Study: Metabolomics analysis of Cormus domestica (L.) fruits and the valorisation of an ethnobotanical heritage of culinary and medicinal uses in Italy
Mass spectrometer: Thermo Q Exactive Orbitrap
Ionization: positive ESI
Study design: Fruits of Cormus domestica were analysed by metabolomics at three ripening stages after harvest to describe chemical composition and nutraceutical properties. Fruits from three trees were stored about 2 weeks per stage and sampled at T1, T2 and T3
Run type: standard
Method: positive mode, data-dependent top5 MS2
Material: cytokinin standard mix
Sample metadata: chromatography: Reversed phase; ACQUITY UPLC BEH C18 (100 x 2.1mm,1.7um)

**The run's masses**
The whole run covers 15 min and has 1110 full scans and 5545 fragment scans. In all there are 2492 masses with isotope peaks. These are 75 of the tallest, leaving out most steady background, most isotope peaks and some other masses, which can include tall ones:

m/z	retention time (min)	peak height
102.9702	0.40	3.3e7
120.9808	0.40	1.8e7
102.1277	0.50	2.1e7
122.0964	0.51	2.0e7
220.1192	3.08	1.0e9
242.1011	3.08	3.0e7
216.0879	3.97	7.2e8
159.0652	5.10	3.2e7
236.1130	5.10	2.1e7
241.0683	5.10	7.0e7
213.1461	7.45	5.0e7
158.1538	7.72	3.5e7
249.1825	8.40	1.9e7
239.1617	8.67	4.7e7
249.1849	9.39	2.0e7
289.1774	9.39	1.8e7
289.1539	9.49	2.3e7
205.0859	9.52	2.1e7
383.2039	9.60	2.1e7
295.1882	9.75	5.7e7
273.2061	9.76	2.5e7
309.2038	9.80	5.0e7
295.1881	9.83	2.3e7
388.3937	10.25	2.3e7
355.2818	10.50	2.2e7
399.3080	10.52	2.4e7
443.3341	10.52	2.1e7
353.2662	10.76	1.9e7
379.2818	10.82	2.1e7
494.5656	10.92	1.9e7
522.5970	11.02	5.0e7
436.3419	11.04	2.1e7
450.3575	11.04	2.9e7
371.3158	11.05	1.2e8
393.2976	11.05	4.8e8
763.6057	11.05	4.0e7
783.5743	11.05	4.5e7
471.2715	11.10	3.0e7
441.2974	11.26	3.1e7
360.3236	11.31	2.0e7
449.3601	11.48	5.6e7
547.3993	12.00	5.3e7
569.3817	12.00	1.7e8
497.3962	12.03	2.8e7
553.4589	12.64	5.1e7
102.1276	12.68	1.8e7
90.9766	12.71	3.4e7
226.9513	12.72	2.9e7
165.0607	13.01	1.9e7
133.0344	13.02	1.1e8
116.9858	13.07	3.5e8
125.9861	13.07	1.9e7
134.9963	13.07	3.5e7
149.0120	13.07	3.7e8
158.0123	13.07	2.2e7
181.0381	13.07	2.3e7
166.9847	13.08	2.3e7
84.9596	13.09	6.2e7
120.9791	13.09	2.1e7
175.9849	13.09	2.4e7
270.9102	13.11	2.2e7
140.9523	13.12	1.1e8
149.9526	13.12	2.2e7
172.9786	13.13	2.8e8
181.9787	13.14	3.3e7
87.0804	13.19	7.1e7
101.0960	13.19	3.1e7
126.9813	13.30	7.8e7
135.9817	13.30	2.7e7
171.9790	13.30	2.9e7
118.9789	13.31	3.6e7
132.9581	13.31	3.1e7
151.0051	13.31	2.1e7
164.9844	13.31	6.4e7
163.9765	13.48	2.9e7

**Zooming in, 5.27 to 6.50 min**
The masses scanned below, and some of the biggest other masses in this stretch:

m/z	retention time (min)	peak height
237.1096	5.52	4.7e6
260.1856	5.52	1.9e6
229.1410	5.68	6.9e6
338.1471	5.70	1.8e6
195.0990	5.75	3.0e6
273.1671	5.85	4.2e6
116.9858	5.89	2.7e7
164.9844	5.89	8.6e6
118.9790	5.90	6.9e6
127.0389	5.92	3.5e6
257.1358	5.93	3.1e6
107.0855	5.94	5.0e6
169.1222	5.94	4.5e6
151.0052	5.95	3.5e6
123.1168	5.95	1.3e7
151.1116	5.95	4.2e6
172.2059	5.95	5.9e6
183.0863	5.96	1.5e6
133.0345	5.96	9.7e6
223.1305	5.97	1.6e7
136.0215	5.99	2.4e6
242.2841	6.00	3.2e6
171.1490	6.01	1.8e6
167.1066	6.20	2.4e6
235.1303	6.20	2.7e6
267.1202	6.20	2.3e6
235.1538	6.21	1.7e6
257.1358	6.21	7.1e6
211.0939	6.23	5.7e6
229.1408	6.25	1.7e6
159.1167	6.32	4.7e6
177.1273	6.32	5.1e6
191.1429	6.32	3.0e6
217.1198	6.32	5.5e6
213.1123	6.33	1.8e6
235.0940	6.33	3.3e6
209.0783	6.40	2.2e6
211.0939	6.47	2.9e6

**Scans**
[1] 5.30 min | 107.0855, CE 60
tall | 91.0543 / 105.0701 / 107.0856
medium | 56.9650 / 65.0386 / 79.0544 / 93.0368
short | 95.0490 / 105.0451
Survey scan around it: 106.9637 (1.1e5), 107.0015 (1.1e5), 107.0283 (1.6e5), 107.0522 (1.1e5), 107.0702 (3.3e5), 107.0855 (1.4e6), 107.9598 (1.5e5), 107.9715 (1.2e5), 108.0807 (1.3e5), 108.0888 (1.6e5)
Composition C8H11+; not identified further. Confidence 1.00.
Annotated peaks: m/z 65.0386 C5H5+ loss of C3H6; m/z 79.0544 C6H7+ loss of C2H4; m/z 91.0543 C7H7+ loss of CH4; m/z 107.0856 C8H11+ precursor
Candidates for C8H12O [M+H-H2O]+, with the chance of each: 2,5-dimethylcyclohexa-2,4-dien-1-ol, CC1=CC=C(C)C(O)C1: 0.07; 1,5-dimethylcyclohexa-2,4-dien-1-ol, CC1=CC=CC(C)(O)C1: 0.06; 1,4-dimethylcyclohexa-2,4-dien-1-ol, CC1=CCC(C)(O)C=C1: 0.05; none of these: 0.82

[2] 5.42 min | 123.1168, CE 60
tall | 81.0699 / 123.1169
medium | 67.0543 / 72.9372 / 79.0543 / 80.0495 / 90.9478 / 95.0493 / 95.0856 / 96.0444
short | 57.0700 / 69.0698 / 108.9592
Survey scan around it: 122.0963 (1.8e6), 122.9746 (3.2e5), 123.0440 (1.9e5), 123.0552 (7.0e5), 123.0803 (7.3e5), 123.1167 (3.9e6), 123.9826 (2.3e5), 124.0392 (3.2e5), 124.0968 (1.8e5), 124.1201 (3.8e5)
Composition C9H15+; not identified further. Confidence 1.00.
Annotated peaks: m/z 57.0700 C4H9+ loss of C5H6; m/z 67.0543 C5H7+ loss of C4H8; m/z 69.0698 C5H9+ loss of C4H6; m/z 79.0543 C6H7+ loss of C3H8; m/z 81.0699 C6H9+ loss of C3H6; m/z 95.0856 C7H11+ loss of C2H4; m/z 123.1169 C9H15+ precursor

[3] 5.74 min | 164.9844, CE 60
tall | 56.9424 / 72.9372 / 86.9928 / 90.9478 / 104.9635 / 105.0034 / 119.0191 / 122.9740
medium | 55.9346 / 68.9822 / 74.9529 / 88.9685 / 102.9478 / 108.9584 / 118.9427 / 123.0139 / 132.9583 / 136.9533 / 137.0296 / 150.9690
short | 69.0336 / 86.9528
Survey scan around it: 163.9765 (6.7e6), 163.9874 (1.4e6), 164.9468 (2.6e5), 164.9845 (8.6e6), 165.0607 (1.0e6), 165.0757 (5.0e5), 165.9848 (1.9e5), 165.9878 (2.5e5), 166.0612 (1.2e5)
Likely inorganic or metal-containing ion. Confidence 0.80.

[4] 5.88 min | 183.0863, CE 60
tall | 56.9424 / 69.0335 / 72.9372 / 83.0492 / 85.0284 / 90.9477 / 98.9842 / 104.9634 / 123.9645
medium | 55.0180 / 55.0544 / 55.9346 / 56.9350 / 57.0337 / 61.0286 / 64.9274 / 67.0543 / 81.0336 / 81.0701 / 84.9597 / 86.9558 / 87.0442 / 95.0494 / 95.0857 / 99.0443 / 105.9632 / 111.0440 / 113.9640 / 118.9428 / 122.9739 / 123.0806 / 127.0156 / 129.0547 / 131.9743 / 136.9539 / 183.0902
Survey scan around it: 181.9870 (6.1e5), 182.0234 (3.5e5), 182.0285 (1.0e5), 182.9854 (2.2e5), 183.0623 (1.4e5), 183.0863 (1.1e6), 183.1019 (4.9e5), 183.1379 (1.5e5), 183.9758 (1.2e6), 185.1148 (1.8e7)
Tentatively Mannitol, OCC(O)C(O)C(O)C(O)CO or a related isomer (C6H14O6, [M+H]+). Much of the strong signal is not assigned to this ion. The spectrum may be mixed.

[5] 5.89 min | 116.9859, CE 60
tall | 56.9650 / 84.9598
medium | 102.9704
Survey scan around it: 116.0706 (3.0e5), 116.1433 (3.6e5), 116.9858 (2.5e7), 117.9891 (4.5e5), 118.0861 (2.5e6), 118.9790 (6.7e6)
Likely inorganic or metal-containing ion. Confidence 0.80.

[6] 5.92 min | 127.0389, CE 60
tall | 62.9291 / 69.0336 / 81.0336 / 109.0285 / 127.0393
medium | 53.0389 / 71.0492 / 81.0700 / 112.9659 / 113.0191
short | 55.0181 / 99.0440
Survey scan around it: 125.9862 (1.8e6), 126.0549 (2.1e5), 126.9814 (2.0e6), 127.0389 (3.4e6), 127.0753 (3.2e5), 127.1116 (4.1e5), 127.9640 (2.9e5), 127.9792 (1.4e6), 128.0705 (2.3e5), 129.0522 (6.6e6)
Composition C6H7O3+; not identified further.

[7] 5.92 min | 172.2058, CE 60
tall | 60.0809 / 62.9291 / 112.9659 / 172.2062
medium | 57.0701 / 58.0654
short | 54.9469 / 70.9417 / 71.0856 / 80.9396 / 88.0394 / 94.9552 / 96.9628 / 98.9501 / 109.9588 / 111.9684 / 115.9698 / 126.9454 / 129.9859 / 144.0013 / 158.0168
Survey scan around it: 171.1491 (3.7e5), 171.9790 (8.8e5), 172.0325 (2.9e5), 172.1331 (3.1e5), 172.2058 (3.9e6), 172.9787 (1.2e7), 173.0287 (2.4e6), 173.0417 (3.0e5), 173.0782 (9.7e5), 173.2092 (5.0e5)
Likely formula C11H26N ([M]+, ion C11H26N+).

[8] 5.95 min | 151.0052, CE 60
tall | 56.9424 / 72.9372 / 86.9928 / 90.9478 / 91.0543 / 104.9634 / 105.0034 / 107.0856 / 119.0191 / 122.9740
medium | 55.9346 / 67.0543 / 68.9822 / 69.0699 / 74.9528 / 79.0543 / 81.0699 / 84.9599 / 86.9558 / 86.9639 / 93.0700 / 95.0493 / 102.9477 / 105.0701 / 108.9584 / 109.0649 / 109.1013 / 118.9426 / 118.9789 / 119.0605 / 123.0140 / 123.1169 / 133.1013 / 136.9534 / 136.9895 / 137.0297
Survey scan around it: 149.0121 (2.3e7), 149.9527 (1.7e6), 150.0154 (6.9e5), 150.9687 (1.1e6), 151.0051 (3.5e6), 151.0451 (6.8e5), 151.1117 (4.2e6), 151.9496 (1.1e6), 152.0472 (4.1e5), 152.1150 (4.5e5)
Likely inorganic or metal-containing ion. Confidence 0.80. The spectrum may be mixed.

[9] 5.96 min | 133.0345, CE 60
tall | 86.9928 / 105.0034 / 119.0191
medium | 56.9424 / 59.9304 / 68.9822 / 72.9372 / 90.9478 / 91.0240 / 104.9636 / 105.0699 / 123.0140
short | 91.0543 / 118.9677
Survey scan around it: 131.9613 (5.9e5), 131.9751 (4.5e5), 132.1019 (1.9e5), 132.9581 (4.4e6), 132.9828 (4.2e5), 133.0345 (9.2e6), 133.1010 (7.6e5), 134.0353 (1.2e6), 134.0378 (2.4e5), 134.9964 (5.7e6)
Probably not a sample metabolite as such: magnesium adduct ion, MgC3H9O4+. Confidence 0.97.

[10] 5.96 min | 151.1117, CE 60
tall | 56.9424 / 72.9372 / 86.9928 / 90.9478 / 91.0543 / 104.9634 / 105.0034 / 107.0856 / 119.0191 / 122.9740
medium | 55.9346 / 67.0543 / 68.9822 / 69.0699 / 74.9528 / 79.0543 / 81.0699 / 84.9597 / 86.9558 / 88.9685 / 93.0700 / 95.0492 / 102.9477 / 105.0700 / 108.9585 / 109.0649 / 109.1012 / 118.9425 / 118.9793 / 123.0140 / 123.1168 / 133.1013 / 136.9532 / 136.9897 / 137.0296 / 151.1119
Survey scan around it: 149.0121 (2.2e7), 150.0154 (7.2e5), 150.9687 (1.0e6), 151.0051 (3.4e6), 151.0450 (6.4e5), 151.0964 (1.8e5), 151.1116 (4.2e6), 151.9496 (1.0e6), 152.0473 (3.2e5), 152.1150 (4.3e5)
Composition C10H15O+; not identified further. Much of the strong signal is not assigned to this ion. The spectrum may be mixed.

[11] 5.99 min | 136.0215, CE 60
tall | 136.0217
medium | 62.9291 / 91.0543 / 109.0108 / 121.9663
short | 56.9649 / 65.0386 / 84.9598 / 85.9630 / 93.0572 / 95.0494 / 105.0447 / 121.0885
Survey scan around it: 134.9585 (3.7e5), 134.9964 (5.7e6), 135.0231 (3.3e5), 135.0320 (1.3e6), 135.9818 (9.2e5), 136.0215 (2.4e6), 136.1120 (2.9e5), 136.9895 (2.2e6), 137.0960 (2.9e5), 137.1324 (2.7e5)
Tentative composition C7H6NS+.

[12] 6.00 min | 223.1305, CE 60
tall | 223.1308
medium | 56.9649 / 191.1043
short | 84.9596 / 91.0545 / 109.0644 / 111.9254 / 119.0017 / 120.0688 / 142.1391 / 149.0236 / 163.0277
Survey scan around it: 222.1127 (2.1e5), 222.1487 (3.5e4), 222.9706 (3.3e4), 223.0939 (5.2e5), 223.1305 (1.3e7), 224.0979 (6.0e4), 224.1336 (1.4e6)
Tentative composition C11H20NaO3+. A better scan would help confirm this.

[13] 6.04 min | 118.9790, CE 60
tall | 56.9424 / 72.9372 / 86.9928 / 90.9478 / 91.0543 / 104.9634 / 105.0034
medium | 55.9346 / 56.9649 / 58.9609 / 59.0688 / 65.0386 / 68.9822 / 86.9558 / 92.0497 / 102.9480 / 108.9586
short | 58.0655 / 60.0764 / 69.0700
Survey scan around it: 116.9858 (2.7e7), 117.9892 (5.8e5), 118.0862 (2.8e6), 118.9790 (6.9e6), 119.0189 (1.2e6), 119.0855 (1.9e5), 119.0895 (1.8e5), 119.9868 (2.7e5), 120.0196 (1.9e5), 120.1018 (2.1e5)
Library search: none. No formula scored well. Losses from the precursor: C2H4 to 90.9478, C2H6O to 72.9372.

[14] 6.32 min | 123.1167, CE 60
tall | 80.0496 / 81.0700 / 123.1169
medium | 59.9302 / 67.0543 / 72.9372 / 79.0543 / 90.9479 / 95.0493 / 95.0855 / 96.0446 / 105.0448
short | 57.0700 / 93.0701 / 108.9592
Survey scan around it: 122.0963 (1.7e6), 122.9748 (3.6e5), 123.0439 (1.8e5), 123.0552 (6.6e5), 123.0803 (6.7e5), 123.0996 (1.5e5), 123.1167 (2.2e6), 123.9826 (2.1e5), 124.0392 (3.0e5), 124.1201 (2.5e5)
Composition C9H15+; not identified further. Confidence 1.00.
Annotated peaks: m/z 57.0700 C4H9+ loss of C5H6; m/z 67.0543 C5H7+ loss of C4H8; m/z 79.0543 C6H7+ loss of C3H8; m/z 81.0700 C6H9+ loss of C3H6; m/z 93.0701 C7H9+ loss of C2H6; m/z 95.0855 C7H11+ loss of C2H4; m/z 123.1169 C9H15+ precursor

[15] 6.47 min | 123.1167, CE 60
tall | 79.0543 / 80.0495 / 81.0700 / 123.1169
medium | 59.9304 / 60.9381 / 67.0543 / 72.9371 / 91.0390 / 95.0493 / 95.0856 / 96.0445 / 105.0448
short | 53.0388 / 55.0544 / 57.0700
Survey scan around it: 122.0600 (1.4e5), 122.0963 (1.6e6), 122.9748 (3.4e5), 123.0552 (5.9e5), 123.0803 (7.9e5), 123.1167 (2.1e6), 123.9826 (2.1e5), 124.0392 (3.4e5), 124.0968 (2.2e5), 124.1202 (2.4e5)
Composition C9H15+; not identified further. Confidence 0.99.
Annotated peaks: m/z 53.0388 C4H5+ loss of C5H10; m/z 55.0544 C4H7+ loss of C5H8; m/z 57.0700 C4H9+ loss of C5H6; m/z 67.0543 C5H7+ loss of C4H8; m/z 79.0543 C6H7+ loss of C3H8; m/z 81.0700 C6H9+ loss of C3H6; m/z 95.0856 C7H11+ loss of C2H4; m/z 123.1169 C9H15+ precursor

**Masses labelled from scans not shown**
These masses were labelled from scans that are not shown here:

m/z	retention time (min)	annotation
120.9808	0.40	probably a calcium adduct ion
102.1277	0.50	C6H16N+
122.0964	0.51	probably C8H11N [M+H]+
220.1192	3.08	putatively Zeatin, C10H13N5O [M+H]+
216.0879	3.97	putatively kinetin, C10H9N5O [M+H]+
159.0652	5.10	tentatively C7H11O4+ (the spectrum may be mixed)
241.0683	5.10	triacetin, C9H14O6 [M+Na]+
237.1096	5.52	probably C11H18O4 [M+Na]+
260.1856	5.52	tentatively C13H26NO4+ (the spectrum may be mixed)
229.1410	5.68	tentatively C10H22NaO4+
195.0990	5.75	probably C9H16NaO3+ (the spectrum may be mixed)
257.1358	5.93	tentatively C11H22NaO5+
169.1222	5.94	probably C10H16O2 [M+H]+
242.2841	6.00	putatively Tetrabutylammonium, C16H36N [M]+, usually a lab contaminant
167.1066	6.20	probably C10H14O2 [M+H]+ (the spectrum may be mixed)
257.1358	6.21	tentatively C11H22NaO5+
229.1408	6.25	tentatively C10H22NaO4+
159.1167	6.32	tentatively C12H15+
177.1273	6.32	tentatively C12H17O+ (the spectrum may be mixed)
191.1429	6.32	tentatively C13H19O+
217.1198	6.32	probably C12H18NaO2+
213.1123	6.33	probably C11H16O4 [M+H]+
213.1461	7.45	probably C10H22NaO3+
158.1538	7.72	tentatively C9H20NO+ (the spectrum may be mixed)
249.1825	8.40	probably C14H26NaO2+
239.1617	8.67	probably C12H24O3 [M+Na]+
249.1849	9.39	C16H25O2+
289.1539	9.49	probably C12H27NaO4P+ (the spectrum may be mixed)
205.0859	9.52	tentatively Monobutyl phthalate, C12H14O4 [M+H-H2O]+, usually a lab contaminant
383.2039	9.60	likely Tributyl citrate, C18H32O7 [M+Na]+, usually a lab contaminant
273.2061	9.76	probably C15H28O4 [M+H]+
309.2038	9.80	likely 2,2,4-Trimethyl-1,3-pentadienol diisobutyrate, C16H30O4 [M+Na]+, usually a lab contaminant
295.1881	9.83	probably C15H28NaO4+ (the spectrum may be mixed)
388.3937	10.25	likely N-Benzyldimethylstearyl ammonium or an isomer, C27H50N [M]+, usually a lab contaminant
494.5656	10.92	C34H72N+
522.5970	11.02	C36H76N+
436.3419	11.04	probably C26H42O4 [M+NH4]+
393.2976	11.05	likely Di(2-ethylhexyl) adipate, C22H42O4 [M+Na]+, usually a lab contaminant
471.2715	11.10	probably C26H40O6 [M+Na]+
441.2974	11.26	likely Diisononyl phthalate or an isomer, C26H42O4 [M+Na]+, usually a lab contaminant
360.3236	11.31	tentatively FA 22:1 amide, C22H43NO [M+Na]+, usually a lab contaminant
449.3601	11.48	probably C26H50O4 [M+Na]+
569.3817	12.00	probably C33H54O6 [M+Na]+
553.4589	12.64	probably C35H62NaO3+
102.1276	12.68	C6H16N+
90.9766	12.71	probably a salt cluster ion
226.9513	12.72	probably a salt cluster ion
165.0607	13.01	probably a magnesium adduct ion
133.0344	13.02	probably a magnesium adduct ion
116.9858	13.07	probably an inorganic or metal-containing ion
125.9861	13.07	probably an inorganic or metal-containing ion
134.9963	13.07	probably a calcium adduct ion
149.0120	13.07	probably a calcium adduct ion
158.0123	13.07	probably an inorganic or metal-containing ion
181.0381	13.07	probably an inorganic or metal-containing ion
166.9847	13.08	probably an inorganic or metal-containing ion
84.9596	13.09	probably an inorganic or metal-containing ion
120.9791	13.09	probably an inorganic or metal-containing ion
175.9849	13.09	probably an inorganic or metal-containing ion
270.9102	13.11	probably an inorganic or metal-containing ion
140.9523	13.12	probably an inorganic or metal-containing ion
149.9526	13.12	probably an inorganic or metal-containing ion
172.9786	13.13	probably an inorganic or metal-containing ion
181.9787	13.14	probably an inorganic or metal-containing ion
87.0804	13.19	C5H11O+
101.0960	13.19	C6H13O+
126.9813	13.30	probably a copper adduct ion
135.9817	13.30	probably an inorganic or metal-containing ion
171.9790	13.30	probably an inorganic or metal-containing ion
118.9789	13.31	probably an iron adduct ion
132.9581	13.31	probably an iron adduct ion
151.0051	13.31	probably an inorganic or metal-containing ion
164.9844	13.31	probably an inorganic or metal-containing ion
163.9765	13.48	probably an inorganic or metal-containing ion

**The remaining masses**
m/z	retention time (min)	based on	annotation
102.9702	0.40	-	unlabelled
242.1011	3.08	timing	probably [M+Na]+ of the molecule that gives 220.1192 (putatively Zeatin)
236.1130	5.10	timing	probably [M+NH4]+ of the molecule that gives 241.0683 (triacetin)
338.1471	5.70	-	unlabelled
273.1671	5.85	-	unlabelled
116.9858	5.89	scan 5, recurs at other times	probably an inorganic or metal-containing ion (perhaps background, or a peak's tail)
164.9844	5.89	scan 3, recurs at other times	probably an inorganic or metal-containing ion (perhaps background, or a peak's tail)
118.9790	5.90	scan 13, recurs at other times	unlabelled (perhaps background, or a peak's tail)
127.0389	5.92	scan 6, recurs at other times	probably C6H7O3+ (perhaps background, or a peak's tail)
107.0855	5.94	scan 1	C8H11+
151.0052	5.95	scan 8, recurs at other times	probably an inorganic or metal-containing ion (perhaps background, or a peak's tail)
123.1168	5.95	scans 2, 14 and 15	C9H15+
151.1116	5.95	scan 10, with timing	probably [M+H-H2O]+ of the molecule that gives 169.1222 (C10H16O2)
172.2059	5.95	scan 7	probably C11H26N [M]+
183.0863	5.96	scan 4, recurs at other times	tentatively Mannitol or an isomer, C6H14O6 [M+H]+ (the spectrum may be mixed) (perhaps background, or a peak's tail)
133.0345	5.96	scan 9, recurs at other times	probably a magnesium adduct ion (perhaps background, or a peak's tail)
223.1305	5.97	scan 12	tentatively C11H20NaO3+
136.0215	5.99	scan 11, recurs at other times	tentatively C7H6NS+ (perhaps background, or a peak's tail)
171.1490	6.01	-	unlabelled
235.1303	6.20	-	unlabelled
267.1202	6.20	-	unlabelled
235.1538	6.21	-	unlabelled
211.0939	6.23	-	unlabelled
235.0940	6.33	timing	probably [M+Na]+ of the molecule that gives 213.1123 (C11H16O4)
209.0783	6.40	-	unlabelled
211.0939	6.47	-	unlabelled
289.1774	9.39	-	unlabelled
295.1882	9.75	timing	probably [M+Na]+ of the molecule that gives 273.2061 (C15H28O4)
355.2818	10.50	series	likely a PEG-type polymer or detergent, one of a series with steps of C2H4O
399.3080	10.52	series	likely a PEG-type polymer or detergent, one of a series with steps of C2H4O
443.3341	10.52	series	likely a PEG-type polymer or detergent, one of a series with steps of C2H4O
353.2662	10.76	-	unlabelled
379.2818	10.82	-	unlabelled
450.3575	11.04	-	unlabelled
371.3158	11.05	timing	probably [M+H]+ of the molecule that gives 393.2976 (likely Di(2-ethylhexyl) adipate), usually a lab contaminant
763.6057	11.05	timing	probably [2M+Na]+ of the molecule that gives 393.2976 (likely Di(2-ethylhexyl) adipate), usually a lab contaminant
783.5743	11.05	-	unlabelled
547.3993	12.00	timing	probably [M+H]+ of the molecule that gives 569.3817 (C33H54O6)
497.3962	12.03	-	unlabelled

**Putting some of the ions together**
- At 3.08 min, 2 masses probably come from one molecule, putatively Zeatin (C10H13N5O): 220.1192 [M+H]+ and 242.1011 [M+Na]+.
- At 5.10 min, 2 masses probably come from one molecule, triacetin (C9H14O6): 241.0683 [M+Na]+ and 236.1130 [M+NH4]+.
- At 5.94 min, 2 masses probably come from one molecule, C10H16O2: 169.1222 [M+H]+ and 151.1116 [M+H-H2O]+.
- At 6.33 min, 2 masses probably come from one molecule, C11H16O4: 213.1123 [M+H]+ and 235.0940 [M+Na]+.
- At 9.76 min, 2 masses probably come from one molecule, C15H28O4: 273.2061 [M+H]+ and 295.1882 [M+Na]+.
- At 11.05 min, 3 masses probably come from one molecule, likely Di(2-ethylhexyl) adipate (C22H42O4), usually a lab contaminant: 393.2976 [M+Na]+, 371.3158 [M+H]+ and 763.6057 [2M+Na]+.
- At 12.00 min, 2 masses probably come from one molecule, C33H54O6: 569.3817 [M+Na]+ and 547.3993 [M+H]+.